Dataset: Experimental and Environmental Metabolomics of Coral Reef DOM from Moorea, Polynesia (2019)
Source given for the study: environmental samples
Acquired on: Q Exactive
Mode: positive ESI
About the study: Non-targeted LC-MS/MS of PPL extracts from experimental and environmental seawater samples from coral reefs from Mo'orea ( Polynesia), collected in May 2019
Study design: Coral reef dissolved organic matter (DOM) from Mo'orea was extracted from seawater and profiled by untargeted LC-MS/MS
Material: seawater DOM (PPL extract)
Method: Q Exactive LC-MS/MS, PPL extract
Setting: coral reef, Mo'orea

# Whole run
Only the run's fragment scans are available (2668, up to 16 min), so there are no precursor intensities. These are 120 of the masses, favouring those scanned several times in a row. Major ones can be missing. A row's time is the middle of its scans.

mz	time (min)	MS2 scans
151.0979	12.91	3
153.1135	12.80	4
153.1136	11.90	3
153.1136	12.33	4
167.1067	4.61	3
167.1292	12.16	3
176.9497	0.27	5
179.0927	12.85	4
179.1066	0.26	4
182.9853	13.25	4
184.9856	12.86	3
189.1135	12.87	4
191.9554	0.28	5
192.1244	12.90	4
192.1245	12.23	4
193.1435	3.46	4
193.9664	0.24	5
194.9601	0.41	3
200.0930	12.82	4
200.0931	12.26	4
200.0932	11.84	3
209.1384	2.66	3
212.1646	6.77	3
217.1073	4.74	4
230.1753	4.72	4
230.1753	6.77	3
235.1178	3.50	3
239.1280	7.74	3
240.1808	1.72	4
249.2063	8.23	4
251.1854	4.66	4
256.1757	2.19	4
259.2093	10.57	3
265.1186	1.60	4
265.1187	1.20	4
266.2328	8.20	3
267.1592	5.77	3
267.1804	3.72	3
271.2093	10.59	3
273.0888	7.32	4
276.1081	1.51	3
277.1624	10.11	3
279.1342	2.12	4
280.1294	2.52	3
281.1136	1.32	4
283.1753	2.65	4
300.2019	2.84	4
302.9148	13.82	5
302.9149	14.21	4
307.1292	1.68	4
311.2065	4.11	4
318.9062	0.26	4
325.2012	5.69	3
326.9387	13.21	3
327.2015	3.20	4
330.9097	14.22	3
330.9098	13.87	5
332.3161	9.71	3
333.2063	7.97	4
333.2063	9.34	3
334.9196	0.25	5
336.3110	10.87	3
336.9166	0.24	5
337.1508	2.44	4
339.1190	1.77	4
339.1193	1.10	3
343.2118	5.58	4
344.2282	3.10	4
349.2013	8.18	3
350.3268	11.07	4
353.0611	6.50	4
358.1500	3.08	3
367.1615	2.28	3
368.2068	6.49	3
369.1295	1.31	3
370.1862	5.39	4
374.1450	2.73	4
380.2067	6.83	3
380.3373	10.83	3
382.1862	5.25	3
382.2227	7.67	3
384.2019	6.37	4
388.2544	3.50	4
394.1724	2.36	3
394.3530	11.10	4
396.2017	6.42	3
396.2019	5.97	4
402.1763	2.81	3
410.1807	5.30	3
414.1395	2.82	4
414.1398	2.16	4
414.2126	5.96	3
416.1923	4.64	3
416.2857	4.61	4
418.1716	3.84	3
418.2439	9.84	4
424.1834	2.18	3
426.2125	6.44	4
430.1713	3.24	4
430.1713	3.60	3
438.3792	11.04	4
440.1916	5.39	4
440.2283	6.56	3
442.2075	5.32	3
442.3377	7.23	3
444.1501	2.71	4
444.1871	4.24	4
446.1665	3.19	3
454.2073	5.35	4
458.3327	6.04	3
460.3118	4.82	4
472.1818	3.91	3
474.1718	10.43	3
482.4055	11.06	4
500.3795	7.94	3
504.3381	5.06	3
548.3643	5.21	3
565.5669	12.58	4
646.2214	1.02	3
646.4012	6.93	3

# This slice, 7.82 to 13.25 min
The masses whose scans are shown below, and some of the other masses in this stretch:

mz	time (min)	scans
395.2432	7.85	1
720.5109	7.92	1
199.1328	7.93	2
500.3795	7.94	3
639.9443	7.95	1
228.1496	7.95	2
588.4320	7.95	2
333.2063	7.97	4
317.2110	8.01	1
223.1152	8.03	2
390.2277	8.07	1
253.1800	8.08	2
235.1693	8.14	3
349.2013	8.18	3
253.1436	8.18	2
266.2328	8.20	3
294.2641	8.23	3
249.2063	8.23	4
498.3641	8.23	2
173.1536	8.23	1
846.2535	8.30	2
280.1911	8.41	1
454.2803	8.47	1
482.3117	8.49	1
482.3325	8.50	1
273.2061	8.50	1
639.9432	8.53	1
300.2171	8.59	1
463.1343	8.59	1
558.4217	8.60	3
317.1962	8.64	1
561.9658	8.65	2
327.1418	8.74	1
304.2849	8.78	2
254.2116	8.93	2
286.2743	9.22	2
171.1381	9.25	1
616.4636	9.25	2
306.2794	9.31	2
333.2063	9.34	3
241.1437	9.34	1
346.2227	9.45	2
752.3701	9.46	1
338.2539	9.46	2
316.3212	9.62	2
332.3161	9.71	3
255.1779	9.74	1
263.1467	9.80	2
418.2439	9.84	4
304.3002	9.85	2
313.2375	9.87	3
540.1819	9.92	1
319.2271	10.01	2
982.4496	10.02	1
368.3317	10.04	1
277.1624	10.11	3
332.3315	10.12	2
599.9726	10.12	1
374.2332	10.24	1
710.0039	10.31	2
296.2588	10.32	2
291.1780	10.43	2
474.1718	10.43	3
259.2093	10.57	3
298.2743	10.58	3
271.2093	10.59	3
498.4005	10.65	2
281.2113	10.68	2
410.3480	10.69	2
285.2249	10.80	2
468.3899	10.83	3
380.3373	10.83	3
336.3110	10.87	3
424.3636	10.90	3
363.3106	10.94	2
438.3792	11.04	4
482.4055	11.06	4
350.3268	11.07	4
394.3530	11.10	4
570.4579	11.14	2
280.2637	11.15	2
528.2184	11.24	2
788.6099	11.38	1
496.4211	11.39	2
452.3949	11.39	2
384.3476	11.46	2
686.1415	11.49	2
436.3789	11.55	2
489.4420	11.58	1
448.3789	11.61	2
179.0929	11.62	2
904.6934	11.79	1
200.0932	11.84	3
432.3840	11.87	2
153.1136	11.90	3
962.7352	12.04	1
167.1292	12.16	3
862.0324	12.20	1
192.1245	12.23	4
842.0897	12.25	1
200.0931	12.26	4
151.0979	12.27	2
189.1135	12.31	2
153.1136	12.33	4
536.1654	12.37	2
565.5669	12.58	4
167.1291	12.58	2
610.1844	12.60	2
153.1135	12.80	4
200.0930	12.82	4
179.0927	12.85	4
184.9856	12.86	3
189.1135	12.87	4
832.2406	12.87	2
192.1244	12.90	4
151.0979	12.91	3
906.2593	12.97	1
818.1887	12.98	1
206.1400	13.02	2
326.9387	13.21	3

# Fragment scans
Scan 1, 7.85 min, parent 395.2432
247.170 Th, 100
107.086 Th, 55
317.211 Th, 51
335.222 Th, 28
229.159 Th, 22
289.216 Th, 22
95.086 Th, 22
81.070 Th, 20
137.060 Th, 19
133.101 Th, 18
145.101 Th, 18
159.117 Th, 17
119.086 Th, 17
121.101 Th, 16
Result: C22H35O6+; most likely C22H34O6 as [M+H]+. No structure assigned.
Peaks: 81.070: C6H9+; 95.086: C7H11+; 107.086: C8H11+; 119.086: C9H11+; 121.101: C9H13+; 133.101: C10H13+; 137.060: C8H9O2+; 145.101: C11H13+; 159.117: C12H15+; 229.159: C16H21O+ (loss of C6H14O5); 247.170: C16H23O2+ (loss of C6H12O4); 289.216: C19H29O2+ (loss of C3H6O4); 317.211: C20H29O3+ (loss of C2H6O3); 335.222: C20H31O4+ (loss of C2H4O2)

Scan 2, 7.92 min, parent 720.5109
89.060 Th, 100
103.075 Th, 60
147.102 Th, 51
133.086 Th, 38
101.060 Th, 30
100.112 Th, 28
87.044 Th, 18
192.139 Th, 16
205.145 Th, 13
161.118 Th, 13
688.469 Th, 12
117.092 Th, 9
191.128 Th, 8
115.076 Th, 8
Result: Best ion formula, uncertain: C34H74NO14+.
Peaks: 87.044: C4H7O2+; 89.060: C4H9O2+; 101.060: C5H9O2+; 103.075: C5H11O2+; 115.076: C6H11O2+; 117.092: C6H13O2+; 133.086: C6H13O3+; 147.102: C7H15O3+; 161.118: C8H17O3+; 191.128: C9H19O4+; 192.139: C12H18NO+

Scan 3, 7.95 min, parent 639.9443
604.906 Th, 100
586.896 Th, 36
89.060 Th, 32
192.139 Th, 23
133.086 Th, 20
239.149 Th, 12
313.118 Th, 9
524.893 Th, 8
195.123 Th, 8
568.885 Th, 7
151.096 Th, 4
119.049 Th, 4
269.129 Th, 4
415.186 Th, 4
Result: Precursor loses H2O + NH3 to 604.906. Small ions: 133.086 C6H13O3+, 89.060 C4H9O2+. Often a marker: 133.086 (polyethylene glycol unit), 89.060 (polyethylene glycol unit); isomers are possible.

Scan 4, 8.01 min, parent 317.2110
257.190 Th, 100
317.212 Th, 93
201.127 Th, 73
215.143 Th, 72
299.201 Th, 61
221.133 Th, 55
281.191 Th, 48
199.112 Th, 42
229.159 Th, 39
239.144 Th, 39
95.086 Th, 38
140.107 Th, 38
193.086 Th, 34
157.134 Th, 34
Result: Composition C20H29O3+; not identified further.
Peaks: 95.086: C7H11+; 193.086: C11H13O3+ (loss of C9H16); 199.112: C14H15O+ (loss of C6H14O2); 201.127: C14H17O+ (loss of C6H12O2); 215.143: C15H19O+ (loss of C5H10O2); 221.133: C17H17+; 229.159: C16H21O+ (loss of C4H8O2); 239.144: C17H19O+; 257.190: C18H25O+ (loss of C2H4O2); 281.191: C20H25O+ (loss of 2 H2O); 299.201: C20H27O2+ (loss of H2O); 317.212: C20H29O3+ (precursor)

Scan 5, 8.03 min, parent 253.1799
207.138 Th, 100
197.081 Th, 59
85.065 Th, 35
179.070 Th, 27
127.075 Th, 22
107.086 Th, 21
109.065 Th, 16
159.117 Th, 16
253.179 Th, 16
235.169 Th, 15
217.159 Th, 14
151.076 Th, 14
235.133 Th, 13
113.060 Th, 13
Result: C15H25O3+; most likely C15H24O3 as [M+H]+. No structure assigned.
Peaks: 85.065: C5H9O+ (loss of C10H16O2); 107.086: C8H11+ (loss of C7H14O3); 109.065: C7H9O+ (loss of C8H16O2); 113.060: C6H9O2+ (loss of C9H16O); 127.075: C7H11O2+ (loss of C8H14O); 151.076: C9H11O2+ (loss of C6H14O); 159.117: C12H15+; 207.138: C13H19O2+ (loss of C2H6O); 217.159: C15H21O+ (loss of 2 H2O); 235.169: C15H23O2+ (loss of H2O); 253.179: C15H25O3+ (precursor)

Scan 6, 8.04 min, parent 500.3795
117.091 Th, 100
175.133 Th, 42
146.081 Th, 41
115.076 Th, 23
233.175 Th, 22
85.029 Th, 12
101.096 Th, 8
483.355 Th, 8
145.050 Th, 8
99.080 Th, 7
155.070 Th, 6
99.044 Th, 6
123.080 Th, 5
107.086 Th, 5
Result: Composition C24H54NO9+; not identified further. Class: Organooxygen compounds.
Peaks: 85.029: C4H5O2+; 99.044: C5H7O2+; 99.080: C6H11O+; 101.096: C6H13O+; 107.086: C8H11+; 115.076: C6H11O2+; 117.091: C6H13O2+; 123.080: C8H11O+; 145.050: C6H9O4+; 155.070: C8H11O3+; 175.133: C9H19O3+; 233.175: C12H25O4+; 483.355: C24H51O9+ (loss of NH3)

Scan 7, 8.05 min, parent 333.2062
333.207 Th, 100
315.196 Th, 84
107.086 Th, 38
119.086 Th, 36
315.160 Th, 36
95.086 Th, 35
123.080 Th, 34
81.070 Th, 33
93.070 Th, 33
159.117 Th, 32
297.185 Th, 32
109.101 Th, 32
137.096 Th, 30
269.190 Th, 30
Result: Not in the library, but it fragments like 3,8,12,16-tetramethyl-7,18-dioxatricyclo[13.3.0.06,8]octadeca-2,11,15-trien-17-one (CC1=CCCC2(C)OC2CCC(C)=CC2OC(=O)C(C)=C2CC1) offset by +15.9949 = +O. Likely C20H28O4, observed as [M+H]+. The link is tentative.
Peaks: 81.070: C6H9+; 93.070: C7H9+; 95.086: C7H11+; 107.086: C8H11+; 109.101: C8H13+; 119.086: C9H11+; 123.080: C8H11O+; 137.096: C9H13O+ (loss of C11H16O3); 159.117: C12H15+ (loss of C8H14O4); 269.190: C19H25O+ (loss of CH2O2 + H2O); 297.185: C20H25O2+ (loss of 2 H2O); 315.196: C20H27O3+ (loss of H2O); 333.207: C20H29O4+ (precursor)

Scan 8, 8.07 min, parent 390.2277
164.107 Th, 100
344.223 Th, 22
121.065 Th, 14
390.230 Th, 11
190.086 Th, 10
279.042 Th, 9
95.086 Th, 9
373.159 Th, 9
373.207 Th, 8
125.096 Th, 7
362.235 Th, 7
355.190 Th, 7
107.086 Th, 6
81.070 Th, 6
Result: Composition C22H32NO5+; not identified further.
Peaks: 81.070: C6H9+; 95.086: C7H11+; 107.086: C8H11+; 121.065: C8H9O+; 125.096: C8H13O+; 164.107: C10H14NO+; 190.086: C11H12NO2+; 344.223: C21H30NO3+ (loss of CH2O2); 355.190: C22H27O4+ (loss of H2O + NH3); 390.230: C22H32NO5+ (precursor)

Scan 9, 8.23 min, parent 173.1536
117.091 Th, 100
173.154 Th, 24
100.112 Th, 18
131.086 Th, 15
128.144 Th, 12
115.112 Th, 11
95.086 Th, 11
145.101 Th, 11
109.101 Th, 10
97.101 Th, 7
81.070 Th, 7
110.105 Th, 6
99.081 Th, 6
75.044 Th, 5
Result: C10H21O2+; most likely C10H20O2 as [M+H]+. No structure assigned.
Peaks: 75.044: C3H7O2+ (loss of C7H14); 81.070: C6H9+; 95.086: C7H11+; 97.101: C7H13+ (loss of C3H8O2); 99.081: C6H11O+ (loss of C4H10O); 109.101: C8H13+; 115.112: C7H15O+ (loss of C3H6O); 117.091: C6H13O2+ (loss of C4H8); 173.154: C10H21O2+ (precursor)

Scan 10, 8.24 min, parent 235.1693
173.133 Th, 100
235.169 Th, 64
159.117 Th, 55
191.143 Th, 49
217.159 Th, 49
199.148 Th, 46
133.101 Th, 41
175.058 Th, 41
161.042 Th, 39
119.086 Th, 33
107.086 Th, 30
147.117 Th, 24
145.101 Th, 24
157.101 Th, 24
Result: Composition C15H23O2+; not identified further.
Peaks: 107.086: C8H11+ (loss of C7H12O2); 119.086: C9H11+ (loss of C6H12O2); 133.101: C10H13+ (loss of C5H10O2); 145.101: C11H13+ (loss of C4H10O2); 147.117: C11H15+ (loss of C4H8O2); 157.101: C12H13+; 159.117: C12H15+ (loss of C3H8O2); 173.133: C13H17+ (loss of C2H6O2); 191.143: C13H19O+ (loss of C2H4O); 199.148: C15H19+ (loss of 2 H2O); 217.159: C15H21O+ (loss of H2O); 235.169: C15H23O2+ (precursor)

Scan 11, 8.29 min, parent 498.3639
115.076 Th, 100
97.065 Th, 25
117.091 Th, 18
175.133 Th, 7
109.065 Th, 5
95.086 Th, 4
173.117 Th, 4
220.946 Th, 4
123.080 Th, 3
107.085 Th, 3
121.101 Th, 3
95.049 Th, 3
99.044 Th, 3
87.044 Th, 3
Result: C24H52NO9+; most likely C24H48O9 as [M+NH4]+. No structure assigned.
Peaks: 95.086: C7H11+; 97.065: C6H9O+; 109.065: C7H9O+; 115.076: C6H11O2+; 117.091: C6H13O2+; 173.117: C9H17O3+; 175.133: C9H19O3+

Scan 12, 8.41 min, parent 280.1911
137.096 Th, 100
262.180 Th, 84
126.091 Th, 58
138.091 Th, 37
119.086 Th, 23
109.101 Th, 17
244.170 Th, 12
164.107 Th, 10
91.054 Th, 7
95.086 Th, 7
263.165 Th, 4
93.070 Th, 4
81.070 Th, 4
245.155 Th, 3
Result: Composition C16H26NO3+; not identified further.
Peaks: 91.054: C7H7+ (loss of C9H19NO3); 93.070: C7H9+ (loss of C9H17NO3); 95.086: C7H11+ (loss of C9H15NO3); 109.101: C8H13+ (loss of C8H13NO3); 119.086: C9H11+ (loss of C7H15NO3); 126.091: C7H12NO+ (loss of C9H14O2); 137.096: C9H13O+ (loss of C7H13NO2); 138.091: C8H12NO+ (loss of C8H14O2); 164.107: C10H14NO+ (loss of C6H12O2); 244.170: C16H22NO+ (loss of 2 H2O); 262.180: C16H24NO2+ (loss of H2O); 263.165: C16H23O3+ (loss of NH3)

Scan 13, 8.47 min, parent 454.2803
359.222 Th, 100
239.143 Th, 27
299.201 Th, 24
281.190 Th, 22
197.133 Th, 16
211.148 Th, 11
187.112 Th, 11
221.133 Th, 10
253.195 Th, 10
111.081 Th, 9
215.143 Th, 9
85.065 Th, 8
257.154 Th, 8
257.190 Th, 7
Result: C24H40NO7+; most likely C24H36O7 as [M+NH4]+. No structure assigned.
Peaks: 85.065: C5H9O+; 111.081: C7H11O+; 187.112: C13H15O+; 197.133: C15H17+; 211.148: C16H19+; 215.143: C15H19O+; 221.133: C17H17+; 239.143: C17H19O+; 257.190: C18H25O+ (loss of C6H15NO6); 359.222: C22H31O4+

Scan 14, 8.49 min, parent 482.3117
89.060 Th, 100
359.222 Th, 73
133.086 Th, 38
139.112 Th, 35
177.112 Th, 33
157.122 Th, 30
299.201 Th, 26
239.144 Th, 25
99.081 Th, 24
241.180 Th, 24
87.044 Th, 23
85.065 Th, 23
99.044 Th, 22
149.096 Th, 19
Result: C26H44NO7+; most likely C26H40O7 as [M+NH4]+. No structure assigned.
Peaks: 85.065: C5H9O+; 87.044: C4H7O2+; 99.044: C5H7O2+; 99.081: C6H11O+; 139.112: C9H15O+; 149.096: C10H13O+; 157.122: C9H17O2+; 239.144: C17H19O+; 241.180: C14H25O3+

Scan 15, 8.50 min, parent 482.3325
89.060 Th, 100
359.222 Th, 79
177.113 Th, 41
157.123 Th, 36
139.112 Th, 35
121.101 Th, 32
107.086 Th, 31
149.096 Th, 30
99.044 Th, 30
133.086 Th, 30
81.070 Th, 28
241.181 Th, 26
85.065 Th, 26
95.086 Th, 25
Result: Best ion formula, uncertain: C23H48NO9+.
Peaks: 81.070: C6H9+; 85.065: C5H9O+; 89.060: C4H9O2+; 95.086: C7H11+; 99.044: C5H7O2+; 107.086: C8H11+; 121.101: C9H13+; 133.086: C6H13O3+; 139.112: C9H15O+; 149.096: C10H13O+; 157.123: C9H17O2+; 177.113: C8H17O4+; 241.181: C14H25O3+

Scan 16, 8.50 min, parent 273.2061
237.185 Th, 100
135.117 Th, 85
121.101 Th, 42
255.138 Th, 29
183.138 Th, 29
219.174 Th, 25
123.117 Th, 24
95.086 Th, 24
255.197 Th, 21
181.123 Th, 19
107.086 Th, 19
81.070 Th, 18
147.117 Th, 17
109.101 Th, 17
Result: C15H29O4+; most likely C15H28O4 as [M+H]+. No structure assigned.
Peaks: 81.070: C6H9+ (loss of C9H20O4); 95.086: C7H11+ (loss of C8H18O4); 107.086: C8H11+; 109.101: C8H13+ (loss of C7H16O4); 121.101: C9H13+; 123.117: C9H15+ (loss of C6H14O4); 135.117: C10H15+; 147.117: C11H15+; 183.138: C11H19O2+ (loss of C4H10O2); 219.174: C15H23O+ (loss of 3 H2O); 237.185: C15H25O2+ (loss of 2 H2O)

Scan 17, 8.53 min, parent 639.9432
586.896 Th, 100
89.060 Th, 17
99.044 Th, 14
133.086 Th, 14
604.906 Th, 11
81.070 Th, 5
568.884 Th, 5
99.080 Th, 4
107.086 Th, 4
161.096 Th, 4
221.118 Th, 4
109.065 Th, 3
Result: Precursor loses H2O + NH3 to 604.906. Small ions: 133.086 C6H13O3+, 99.044 C5H7O2+, 89.060 C4H9O2+. Often a marker: 89.060 (polyethylene glycol unit); isomers are possible.

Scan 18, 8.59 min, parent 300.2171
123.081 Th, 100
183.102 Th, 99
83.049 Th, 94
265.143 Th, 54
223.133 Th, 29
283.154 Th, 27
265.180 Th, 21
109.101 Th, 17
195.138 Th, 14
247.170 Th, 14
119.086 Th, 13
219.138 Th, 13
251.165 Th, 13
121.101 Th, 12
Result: C16H30NO4+; most likely C16H26O4 as [M+NH4]+. No structure assigned.
Peaks: 83.049: C5H7O+; 109.101: C8H13+ (loss of C8H17NO4); 119.086: C9H11+; 121.101: C9H13+ (loss of C7H17NO4); 123.081: C8H11O+ (loss of C8H19NO3); 183.102: C10H15O3+ (loss of C6H15NO); 195.138: C12H19O2+ (loss of C4H11NO2); 219.138: C14H19O2+; 223.133: C13H19O3+; 247.170: C16H23O2+ (loss of 2 H2O + NH3); 251.165: C15H23O3+; 265.180: C16H25O3+ (loss of H2O + NH3)

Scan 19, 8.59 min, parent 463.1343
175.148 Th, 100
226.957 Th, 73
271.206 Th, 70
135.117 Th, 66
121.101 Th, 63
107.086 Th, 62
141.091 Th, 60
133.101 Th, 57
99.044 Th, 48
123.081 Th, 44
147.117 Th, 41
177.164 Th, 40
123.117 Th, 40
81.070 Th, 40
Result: Small ions: 147.117 C11H15+, 141.091 C8H13O2+, 135.117 C10H15+, 133.101 C10H13+, 123.117 C9H15+, 123.081 C8H11O+, 121.101 C9H13+, 107.086 C8H11+, 99.044 C5H7O2+, 81.070 C6H9+.

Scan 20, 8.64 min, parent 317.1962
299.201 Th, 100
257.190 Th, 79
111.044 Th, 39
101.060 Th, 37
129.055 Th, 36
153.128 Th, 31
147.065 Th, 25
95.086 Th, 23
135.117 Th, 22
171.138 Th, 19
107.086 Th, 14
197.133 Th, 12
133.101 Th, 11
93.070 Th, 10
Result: C16H29O6+; most likely C16H28O6 as [M+H]+. No structure assigned.
Peaks: 93.070: C7H9+; 95.086: C7H11+; 101.060: C5H9O2+; 107.086: C8H11+; 111.044: C6H7O2+; 129.055: C6H9O3+ (loss of C10H20O3); 133.101: C10H13+; 135.117: C10H15+ (loss of C6H14O6); 147.065: C6H11O4+ (loss of C10H18O2); 153.128: C10H17O+ (loss of C6H12O5); 171.138: C10H19O2+ (loss of C6H10O4); 197.133: C15H17+

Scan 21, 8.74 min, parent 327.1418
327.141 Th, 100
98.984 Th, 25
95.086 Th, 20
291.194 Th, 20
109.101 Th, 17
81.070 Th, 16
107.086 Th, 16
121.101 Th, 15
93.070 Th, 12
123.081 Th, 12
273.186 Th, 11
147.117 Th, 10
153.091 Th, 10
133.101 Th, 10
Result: C14H24NaO7+; most likely C14H24O7 as [M+Na]+. No structure assigned. Class: Carboxylic acids and derivatives. Another ion of the same compound would help confirm this.
Peaks: 81.070: C6H9+; 93.070: C7H9+; 95.086: C7H11+; 107.086: C8H11+; 109.101: C8H13+; 121.101: C9H13+; 123.081: C8H11O+; 133.101: C10H13+; 147.117: C11H15+; 153.091: C9H13O2+ (loss of C5H11NaO5); 327.141: C14H24NaO7+ (precursor)

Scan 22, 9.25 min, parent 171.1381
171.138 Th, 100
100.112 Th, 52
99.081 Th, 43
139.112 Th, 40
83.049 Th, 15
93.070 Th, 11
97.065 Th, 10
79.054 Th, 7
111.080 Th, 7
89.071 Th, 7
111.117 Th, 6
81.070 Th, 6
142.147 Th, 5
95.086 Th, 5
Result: C10H19O2+; most likely C10H18O2 as [M+H]+. No structure assigned.
Peaks: 79.054: C6H7+; 81.070: C6H9+ (loss of C4H10O2); 83.049: C5H7O+ (loss of C5H12O); 93.070: C7H9+; 95.086: C7H11+ (loss of C3H8O2); 97.065: C6H9O+ (loss of C4H10O); 99.081: C6H11O+ (loss of C4H8O); 111.080: C7H11O+ (loss of C3H8O); 111.117: C8H15+ (loss of C2H4O2); 139.112: C9H15O+ (loss of CH4O); 171.138: C10H19O2+ (precursor)

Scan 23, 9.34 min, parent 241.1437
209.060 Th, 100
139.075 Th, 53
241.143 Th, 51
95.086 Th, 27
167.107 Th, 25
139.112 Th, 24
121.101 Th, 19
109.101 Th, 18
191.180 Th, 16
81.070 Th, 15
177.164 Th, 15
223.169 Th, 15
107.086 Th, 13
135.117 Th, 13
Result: Best ion formula, uncertain: C13H21O4+.
Peaks: 81.070: C6H9+ (loss of C7H12O4); 95.086: C7H11+ (loss of C6H10O4); 107.086: C8H11+ (loss of C5H10O4); 109.101: C8H13+ (loss of C5H8O4); 121.101: C9H13+ (loss of C4H8O4); 135.117: C10H15+ (loss of C3H6O4); 139.075: C8H11O2+ (loss of C5H10O2); 139.112: C9H15O+ (loss of C4H6O3); 167.107: C10H15O2+ (loss of C3H6O2); 241.143: C13H21O4+ (precursor)

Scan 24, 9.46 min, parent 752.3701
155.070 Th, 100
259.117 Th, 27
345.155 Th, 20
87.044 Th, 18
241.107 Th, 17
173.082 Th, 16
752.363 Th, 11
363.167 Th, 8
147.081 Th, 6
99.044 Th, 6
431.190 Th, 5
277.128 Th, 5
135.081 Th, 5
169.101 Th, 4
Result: Candidate ion formulas, none certain: C34H58NO17+ 0.85. The first would be C34H54O17 as [M+NH4]+. Under C34H58NO17+: fragments: 431.190 C20H31O10+, 363.167 C16H27O9+, 345.155 C16H25O8+, 277.128 C12H21O7+, 259.117 C12H19O6+, 241.107 C12H17O5+, 173.082 C8H13O4+, 169.101 C13H13+, 155.070 C8H11O3+, 147.081 C10H11O+, 135.081 C9H11O+, 99.044 C5H7O2+, 87.044 C4H7O2+.

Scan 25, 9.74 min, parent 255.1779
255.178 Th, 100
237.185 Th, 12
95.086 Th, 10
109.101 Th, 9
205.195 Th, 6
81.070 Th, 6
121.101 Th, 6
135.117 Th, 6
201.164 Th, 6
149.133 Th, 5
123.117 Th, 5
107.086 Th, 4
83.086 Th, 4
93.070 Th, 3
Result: Best ion formula, uncertain: C15H27OS+. This scan alone may not settle the call.
Peaks: 81.070: C6H9+ (loss of C9H18OS); 83.086: C6H11+ (loss of C9H16OS); 93.070: C7H9+ (loss of C8H18OS); 95.086: C7H11+ (loss of C8H16OS); 107.086: C8H11+ (loss of C7H16OS); 109.101: C8H13+ (loss of C7H14OS); 121.101: C9H13+ (loss of C6H14OS); 123.117: C9H15+ (loss of C6H12OS); 135.117: C10H15+ (loss of C5H12OS); 149.133: C11H17+ (loss of C4H10OS); 201.164: C15H21+; 205.195: C15H25+ (loss of H2OS); 255.178: C15H27OS+ (precursor)

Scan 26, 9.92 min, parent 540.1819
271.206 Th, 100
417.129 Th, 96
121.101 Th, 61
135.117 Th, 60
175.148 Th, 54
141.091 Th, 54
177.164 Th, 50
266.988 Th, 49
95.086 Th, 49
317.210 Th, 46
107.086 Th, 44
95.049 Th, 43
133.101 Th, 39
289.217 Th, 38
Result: Small ions: 141.091 C8H13O2+, 135.117 C10H15+, 133.101 C10H13+, 121.101 C9H13+, 107.086 C8H11+, 95.086 C7H11+, 95.049 C6H7O+. Candidate ion formulas, none certain: C23H30N3O12+ 0.16.

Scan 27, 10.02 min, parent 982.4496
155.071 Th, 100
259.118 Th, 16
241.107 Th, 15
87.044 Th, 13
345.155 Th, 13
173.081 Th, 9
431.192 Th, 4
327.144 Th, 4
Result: C44H72NO23+; most likely C44H68O23 as [M+NH4]+. No structure assigned.
Ranked candidates for C44H68O23 [M+NH4]+: 0.20 CC(O)CC(=O)OC(C)CC(=O)OC(C)CC(=O)OC(C)CC(=O)OC(C)CC(=O)OC(C)CC(=O)OC(C)CC(=O)OC(C)CC(=O)OC(C)CC(=O)OC(C)CC(=O)OC(C)CC(=O)O (in silico); 0.80 not listed
Peaks: 87.044: C4H7O2+; 155.071: C8H11O3+; 173.081: C8H13O4+; 241.107: C12H17O5+; 259.118: C12H19O6+; 345.155: C16H25O8+; 431.192: C20H31O10+

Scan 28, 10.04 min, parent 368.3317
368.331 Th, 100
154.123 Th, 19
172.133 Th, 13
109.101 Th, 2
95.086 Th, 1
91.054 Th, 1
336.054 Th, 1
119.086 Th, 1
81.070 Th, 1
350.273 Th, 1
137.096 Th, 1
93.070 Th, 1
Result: Small ions: 154.123 C9H16NO+, 119.086 C9H11+, 109.101 C8H13+, 95.086 C7H11+, 91.054 C7H7+.

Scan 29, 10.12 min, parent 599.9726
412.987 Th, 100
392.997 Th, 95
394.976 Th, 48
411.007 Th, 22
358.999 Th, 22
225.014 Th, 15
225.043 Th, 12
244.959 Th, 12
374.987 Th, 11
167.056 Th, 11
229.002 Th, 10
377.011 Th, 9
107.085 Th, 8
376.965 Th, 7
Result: Small ions: 107.085 C8H11+.

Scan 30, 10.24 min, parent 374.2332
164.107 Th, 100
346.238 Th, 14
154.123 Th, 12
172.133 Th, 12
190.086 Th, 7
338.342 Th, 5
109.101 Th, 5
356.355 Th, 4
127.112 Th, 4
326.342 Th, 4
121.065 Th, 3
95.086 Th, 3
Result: Best ion formula, uncertain: C22H32NO4+. Another ion of the same compound would help confirm this.
Peaks: 109.101: C8H13+; 127.112: C8H15O+; 154.123: C9H16NO+; 164.107: C10H14NO+; 172.133: C9H18NO2+; 190.086: C11H12NO2+ (loss of C11H20O2); 346.238: C21H32NO3+ (loss of CO)

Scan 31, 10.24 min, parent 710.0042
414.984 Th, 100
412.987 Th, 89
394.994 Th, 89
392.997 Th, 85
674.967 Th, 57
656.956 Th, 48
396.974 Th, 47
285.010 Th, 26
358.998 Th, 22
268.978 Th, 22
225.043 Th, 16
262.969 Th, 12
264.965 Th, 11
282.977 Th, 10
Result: Precursor loses H2O + NH3 to 674.967.

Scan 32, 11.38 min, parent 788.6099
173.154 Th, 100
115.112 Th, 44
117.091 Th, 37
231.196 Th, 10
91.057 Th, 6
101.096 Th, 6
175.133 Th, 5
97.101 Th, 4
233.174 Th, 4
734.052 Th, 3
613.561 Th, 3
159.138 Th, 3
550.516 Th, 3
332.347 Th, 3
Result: C40H86NO13+; most likely C40H82O13 as [M+NH4]+. No structure assigned. Class: Organooxygen compounds.
Ranked candidates for C40H82O13 [M+NH4]+: 0.49 CCCCOCC(C)OCC(C)OCC(C)OCC(C)OCC(C)OCC(C)OCC(C)OCC(C)OCC(C)OCC(C)OCC(C)OCC(C)O; 0.15 CCCCOC(C)COC(C)COC(C)COC(C)COC(C)COC(C)COC(C)COC(C)COC(C)COC(C)COC(C)COC(C)CO; 0.36 not listed
Peaks: 101.096: C6H13O+; 115.112: C7H15O+; 117.091: C6H13O2+; 173.154: C10H21O2+; 175.133: C9H19O3+; 231.196: C13H27O3+

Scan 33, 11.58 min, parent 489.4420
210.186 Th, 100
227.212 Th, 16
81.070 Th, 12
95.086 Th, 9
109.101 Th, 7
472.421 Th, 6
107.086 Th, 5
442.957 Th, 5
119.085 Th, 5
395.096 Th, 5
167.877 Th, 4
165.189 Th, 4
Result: C31H57N2O2+; most likely C31H56N2O2 as [M+H]+. No structure assigned.
Peaks: 81.070: C6H9+; 95.086: C7H11+; 107.086: C8H11+; 109.101: C8H13+; 119.085: C9H11+; 210.186: C13H24NO+; 227.212: C13H27N2O+

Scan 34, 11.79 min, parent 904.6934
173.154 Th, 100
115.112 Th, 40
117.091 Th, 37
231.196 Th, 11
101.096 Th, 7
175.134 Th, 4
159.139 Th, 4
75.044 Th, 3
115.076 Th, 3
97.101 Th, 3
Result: Best ion formula, uncertain: C46H98NO15+. Class: Organooxygen compounds.
Ranked candidates for C46H94O15 [M+NH4]+: 0.43 CCCCOCC(C)OCC(C)OCC(C)OCC(C)OCC(C)OCC(C)OCC(C)OCC(C)OCC(C)OCC(C)OCC(C)OCC(C)OCC(C)OCC(C)O; 0.09 CCCCOC(C)COC(C)COC(C)COC(C)COC(C)COC(C)COC(C)COC(C)COC(C)COC(C)COC(C)COC(C)COC(C)COC(C)CO; 0.48 not listed
Peaks: 101.096: C6H13O+; 115.112: C7H15O+; 117.091: C6H13O2+; 173.154: C10H21O2+; 175.134: C9H19O3+; 231.196: C13H27O3+

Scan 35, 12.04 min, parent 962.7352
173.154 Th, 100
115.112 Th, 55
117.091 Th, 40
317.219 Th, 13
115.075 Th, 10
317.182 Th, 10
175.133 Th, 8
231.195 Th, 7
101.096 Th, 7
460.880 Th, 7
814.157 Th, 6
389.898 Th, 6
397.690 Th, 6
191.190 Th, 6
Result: Best ion formula, uncertain: C49H104NO16+.
Ranked candidates for C49H100O16 [M+NH4]+: 0.13 CCCCOCC(C)OCC(C)OCC(C)OCC(C)OCC(C)OCC(C)OCC(C)OCC(C)OCC(C)OCC(C)OCC(C)OCC(C)OCC(C)OCC(C)OCC(C)O (in silico); 0.87 not listed
Peaks: 101.096: C6H13O+; 115.075: C6H11O2+; 115.112: C7H15O+; 117.091: C6H13O2+; 173.154: C10H21O2+; 175.133: C9H19O3+; 231.195: C13H27O3+

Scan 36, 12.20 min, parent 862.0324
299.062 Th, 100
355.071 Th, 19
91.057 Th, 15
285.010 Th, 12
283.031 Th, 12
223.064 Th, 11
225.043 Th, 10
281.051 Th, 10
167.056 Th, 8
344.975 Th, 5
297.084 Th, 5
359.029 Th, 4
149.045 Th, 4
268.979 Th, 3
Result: Reads as siloxane background ion.

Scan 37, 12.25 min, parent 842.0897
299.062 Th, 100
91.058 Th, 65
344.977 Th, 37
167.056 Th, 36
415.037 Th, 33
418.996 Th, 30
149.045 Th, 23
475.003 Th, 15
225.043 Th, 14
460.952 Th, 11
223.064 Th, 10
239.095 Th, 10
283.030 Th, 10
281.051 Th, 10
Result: Reads as siloxane background ion.

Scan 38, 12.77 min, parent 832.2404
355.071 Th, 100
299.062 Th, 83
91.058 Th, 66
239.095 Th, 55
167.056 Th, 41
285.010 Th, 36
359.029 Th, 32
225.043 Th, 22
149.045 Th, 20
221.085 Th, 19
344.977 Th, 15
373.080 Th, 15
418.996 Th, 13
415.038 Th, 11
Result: Reads as siloxane background ion.

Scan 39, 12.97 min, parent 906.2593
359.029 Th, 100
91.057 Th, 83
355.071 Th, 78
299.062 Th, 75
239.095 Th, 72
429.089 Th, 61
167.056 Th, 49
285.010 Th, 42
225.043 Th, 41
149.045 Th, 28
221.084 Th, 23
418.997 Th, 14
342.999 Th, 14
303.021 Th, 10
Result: Reads as siloxane background ion.

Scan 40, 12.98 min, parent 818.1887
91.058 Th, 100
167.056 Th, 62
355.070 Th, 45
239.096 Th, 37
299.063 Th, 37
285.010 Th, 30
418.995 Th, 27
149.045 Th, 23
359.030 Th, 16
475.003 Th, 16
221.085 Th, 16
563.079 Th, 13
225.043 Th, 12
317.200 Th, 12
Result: Reads as siloxane background ion.

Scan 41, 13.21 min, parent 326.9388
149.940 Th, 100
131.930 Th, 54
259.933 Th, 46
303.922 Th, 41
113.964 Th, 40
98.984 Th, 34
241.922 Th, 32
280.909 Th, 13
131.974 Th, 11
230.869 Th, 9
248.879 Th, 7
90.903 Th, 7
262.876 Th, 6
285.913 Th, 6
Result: Reads as inorganic or metal-containing ion.

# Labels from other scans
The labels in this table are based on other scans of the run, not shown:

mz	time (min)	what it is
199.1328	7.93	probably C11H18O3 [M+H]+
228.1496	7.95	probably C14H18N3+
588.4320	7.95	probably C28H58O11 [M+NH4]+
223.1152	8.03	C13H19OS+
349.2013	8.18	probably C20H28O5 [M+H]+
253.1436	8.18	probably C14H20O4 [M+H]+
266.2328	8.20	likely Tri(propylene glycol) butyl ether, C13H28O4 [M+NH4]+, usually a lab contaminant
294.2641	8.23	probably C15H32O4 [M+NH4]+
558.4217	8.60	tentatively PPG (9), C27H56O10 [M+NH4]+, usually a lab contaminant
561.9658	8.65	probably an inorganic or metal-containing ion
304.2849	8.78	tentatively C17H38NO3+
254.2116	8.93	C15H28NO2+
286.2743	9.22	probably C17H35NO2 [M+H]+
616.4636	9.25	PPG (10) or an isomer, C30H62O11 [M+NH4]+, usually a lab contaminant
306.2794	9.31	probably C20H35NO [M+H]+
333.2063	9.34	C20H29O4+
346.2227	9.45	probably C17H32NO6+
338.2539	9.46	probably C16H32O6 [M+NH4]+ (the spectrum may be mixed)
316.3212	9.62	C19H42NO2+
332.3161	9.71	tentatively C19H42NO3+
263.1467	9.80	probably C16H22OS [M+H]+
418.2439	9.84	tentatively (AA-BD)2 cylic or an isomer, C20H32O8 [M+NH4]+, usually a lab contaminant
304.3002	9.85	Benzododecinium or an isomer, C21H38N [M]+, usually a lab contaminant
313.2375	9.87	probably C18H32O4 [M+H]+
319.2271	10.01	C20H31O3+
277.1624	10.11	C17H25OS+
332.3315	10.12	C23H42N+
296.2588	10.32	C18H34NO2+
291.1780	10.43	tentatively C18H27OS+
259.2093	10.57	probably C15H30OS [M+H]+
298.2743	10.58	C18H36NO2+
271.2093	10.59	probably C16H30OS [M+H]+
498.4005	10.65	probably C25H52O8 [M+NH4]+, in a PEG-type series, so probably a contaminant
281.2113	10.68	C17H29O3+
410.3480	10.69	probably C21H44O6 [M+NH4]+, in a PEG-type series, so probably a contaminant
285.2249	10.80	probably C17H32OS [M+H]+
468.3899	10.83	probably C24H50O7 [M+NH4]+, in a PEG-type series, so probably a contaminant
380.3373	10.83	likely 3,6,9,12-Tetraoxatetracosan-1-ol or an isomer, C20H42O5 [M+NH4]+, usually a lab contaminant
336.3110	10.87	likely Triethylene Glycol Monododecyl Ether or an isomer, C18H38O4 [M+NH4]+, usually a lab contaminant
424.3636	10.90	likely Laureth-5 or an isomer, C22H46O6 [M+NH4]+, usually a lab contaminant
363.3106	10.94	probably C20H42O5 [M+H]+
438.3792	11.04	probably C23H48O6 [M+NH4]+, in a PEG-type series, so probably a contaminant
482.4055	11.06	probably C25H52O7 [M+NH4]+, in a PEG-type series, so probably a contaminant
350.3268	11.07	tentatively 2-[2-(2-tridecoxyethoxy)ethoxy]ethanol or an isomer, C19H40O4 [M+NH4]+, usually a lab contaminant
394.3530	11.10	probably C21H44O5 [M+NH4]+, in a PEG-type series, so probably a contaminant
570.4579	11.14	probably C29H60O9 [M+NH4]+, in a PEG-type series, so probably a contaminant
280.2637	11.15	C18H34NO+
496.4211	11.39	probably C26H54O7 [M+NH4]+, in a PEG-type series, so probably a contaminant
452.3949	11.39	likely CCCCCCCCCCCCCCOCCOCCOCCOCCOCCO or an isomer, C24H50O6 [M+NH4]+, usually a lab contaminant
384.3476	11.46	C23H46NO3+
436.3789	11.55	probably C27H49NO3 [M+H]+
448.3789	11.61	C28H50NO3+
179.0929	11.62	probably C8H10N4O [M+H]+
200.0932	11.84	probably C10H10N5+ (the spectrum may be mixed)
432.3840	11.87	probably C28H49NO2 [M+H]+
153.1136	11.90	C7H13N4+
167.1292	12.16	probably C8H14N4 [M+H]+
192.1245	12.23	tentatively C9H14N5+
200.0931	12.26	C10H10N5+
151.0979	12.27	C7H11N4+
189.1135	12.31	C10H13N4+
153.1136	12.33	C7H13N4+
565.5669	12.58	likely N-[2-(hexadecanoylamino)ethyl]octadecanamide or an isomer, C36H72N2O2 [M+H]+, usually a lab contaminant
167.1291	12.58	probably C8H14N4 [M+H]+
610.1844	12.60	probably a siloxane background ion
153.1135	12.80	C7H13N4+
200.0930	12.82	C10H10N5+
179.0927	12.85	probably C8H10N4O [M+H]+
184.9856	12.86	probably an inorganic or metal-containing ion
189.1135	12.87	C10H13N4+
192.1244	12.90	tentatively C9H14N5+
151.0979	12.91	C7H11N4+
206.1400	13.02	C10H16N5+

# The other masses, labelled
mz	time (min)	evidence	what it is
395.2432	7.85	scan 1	probably C22H34O6 [M+H]+
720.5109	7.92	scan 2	tentatively C34H74NO14+
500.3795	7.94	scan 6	C24H54NO9+
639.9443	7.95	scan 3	unlabelled
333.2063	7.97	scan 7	probably C20H28O4 [M+H]+
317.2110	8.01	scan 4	C20H29O3+
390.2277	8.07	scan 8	C22H32NO5+
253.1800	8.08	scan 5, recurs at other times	probably C15H24O3 [M+H]+ (perhaps background, or a peak's tail)
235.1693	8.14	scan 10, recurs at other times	C15H23O2+ (perhaps background, or a peak's tail)
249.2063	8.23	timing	probably [M+H]+ of the molecule that gives 266.2328 (likely Tri(propylene glycol) butyl ether), usually a lab contaminant
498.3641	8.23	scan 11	probably C24H48O9 [M+NH4]+
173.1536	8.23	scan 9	probably C10H20O2 [M+H]+
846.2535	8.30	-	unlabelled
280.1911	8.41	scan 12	C16H26NO3+
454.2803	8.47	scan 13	probably C24H36O7 [M+NH4]+
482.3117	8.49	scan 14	probably C26H40O7 [M+NH4]+
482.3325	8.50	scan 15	tentatively C23H48NO9+
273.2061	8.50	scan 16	probably C15H28O4 [M+H]+
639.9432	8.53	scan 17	unlabelled
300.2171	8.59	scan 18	probably C16H26O4 [M+NH4]+
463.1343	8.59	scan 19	unlabelled
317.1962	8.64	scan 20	probably C16H28O6 [M+H]+
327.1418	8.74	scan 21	probably C14H24O7 [M+Na]+
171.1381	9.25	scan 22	probably C10H18O2 [M+H]+
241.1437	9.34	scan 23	tentatively C13H21O4+
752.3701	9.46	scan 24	unlabelled
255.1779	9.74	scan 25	tentatively C15H27OS+
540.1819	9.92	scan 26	unlabelled
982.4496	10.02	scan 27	probably C44H68O23 [M+NH4]+
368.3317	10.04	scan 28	unlabelled
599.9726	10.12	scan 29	unlabelled
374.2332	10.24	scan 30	tentatively C22H32NO4+
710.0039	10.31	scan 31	unlabelled
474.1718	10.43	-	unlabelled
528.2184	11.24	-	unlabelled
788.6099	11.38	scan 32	probably C40H82O13 [M+NH4]+
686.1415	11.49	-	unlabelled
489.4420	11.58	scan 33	probably C31H56N2O2 [M+H]+
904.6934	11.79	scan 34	tentatively C46H98NO15+
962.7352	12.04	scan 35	tentatively C49H104NO16+
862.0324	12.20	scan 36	probably a siloxane background ion
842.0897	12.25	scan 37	probably a siloxane background ion
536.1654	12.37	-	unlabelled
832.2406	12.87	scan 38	probably a siloxane background ion
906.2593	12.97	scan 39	probably a siloxane background ion
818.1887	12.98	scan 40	probably a siloxane background ion
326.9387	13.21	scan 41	probably an inorganic or metal-containing ion

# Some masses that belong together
- At 8.20 min, 2 masses probably come from one molecule, likely Tri(propylene glycol) butyl ether (C13H28O4), usually a lab contaminant: 266.2328 [M+NH4]+ and 249.2063 [M+H]+.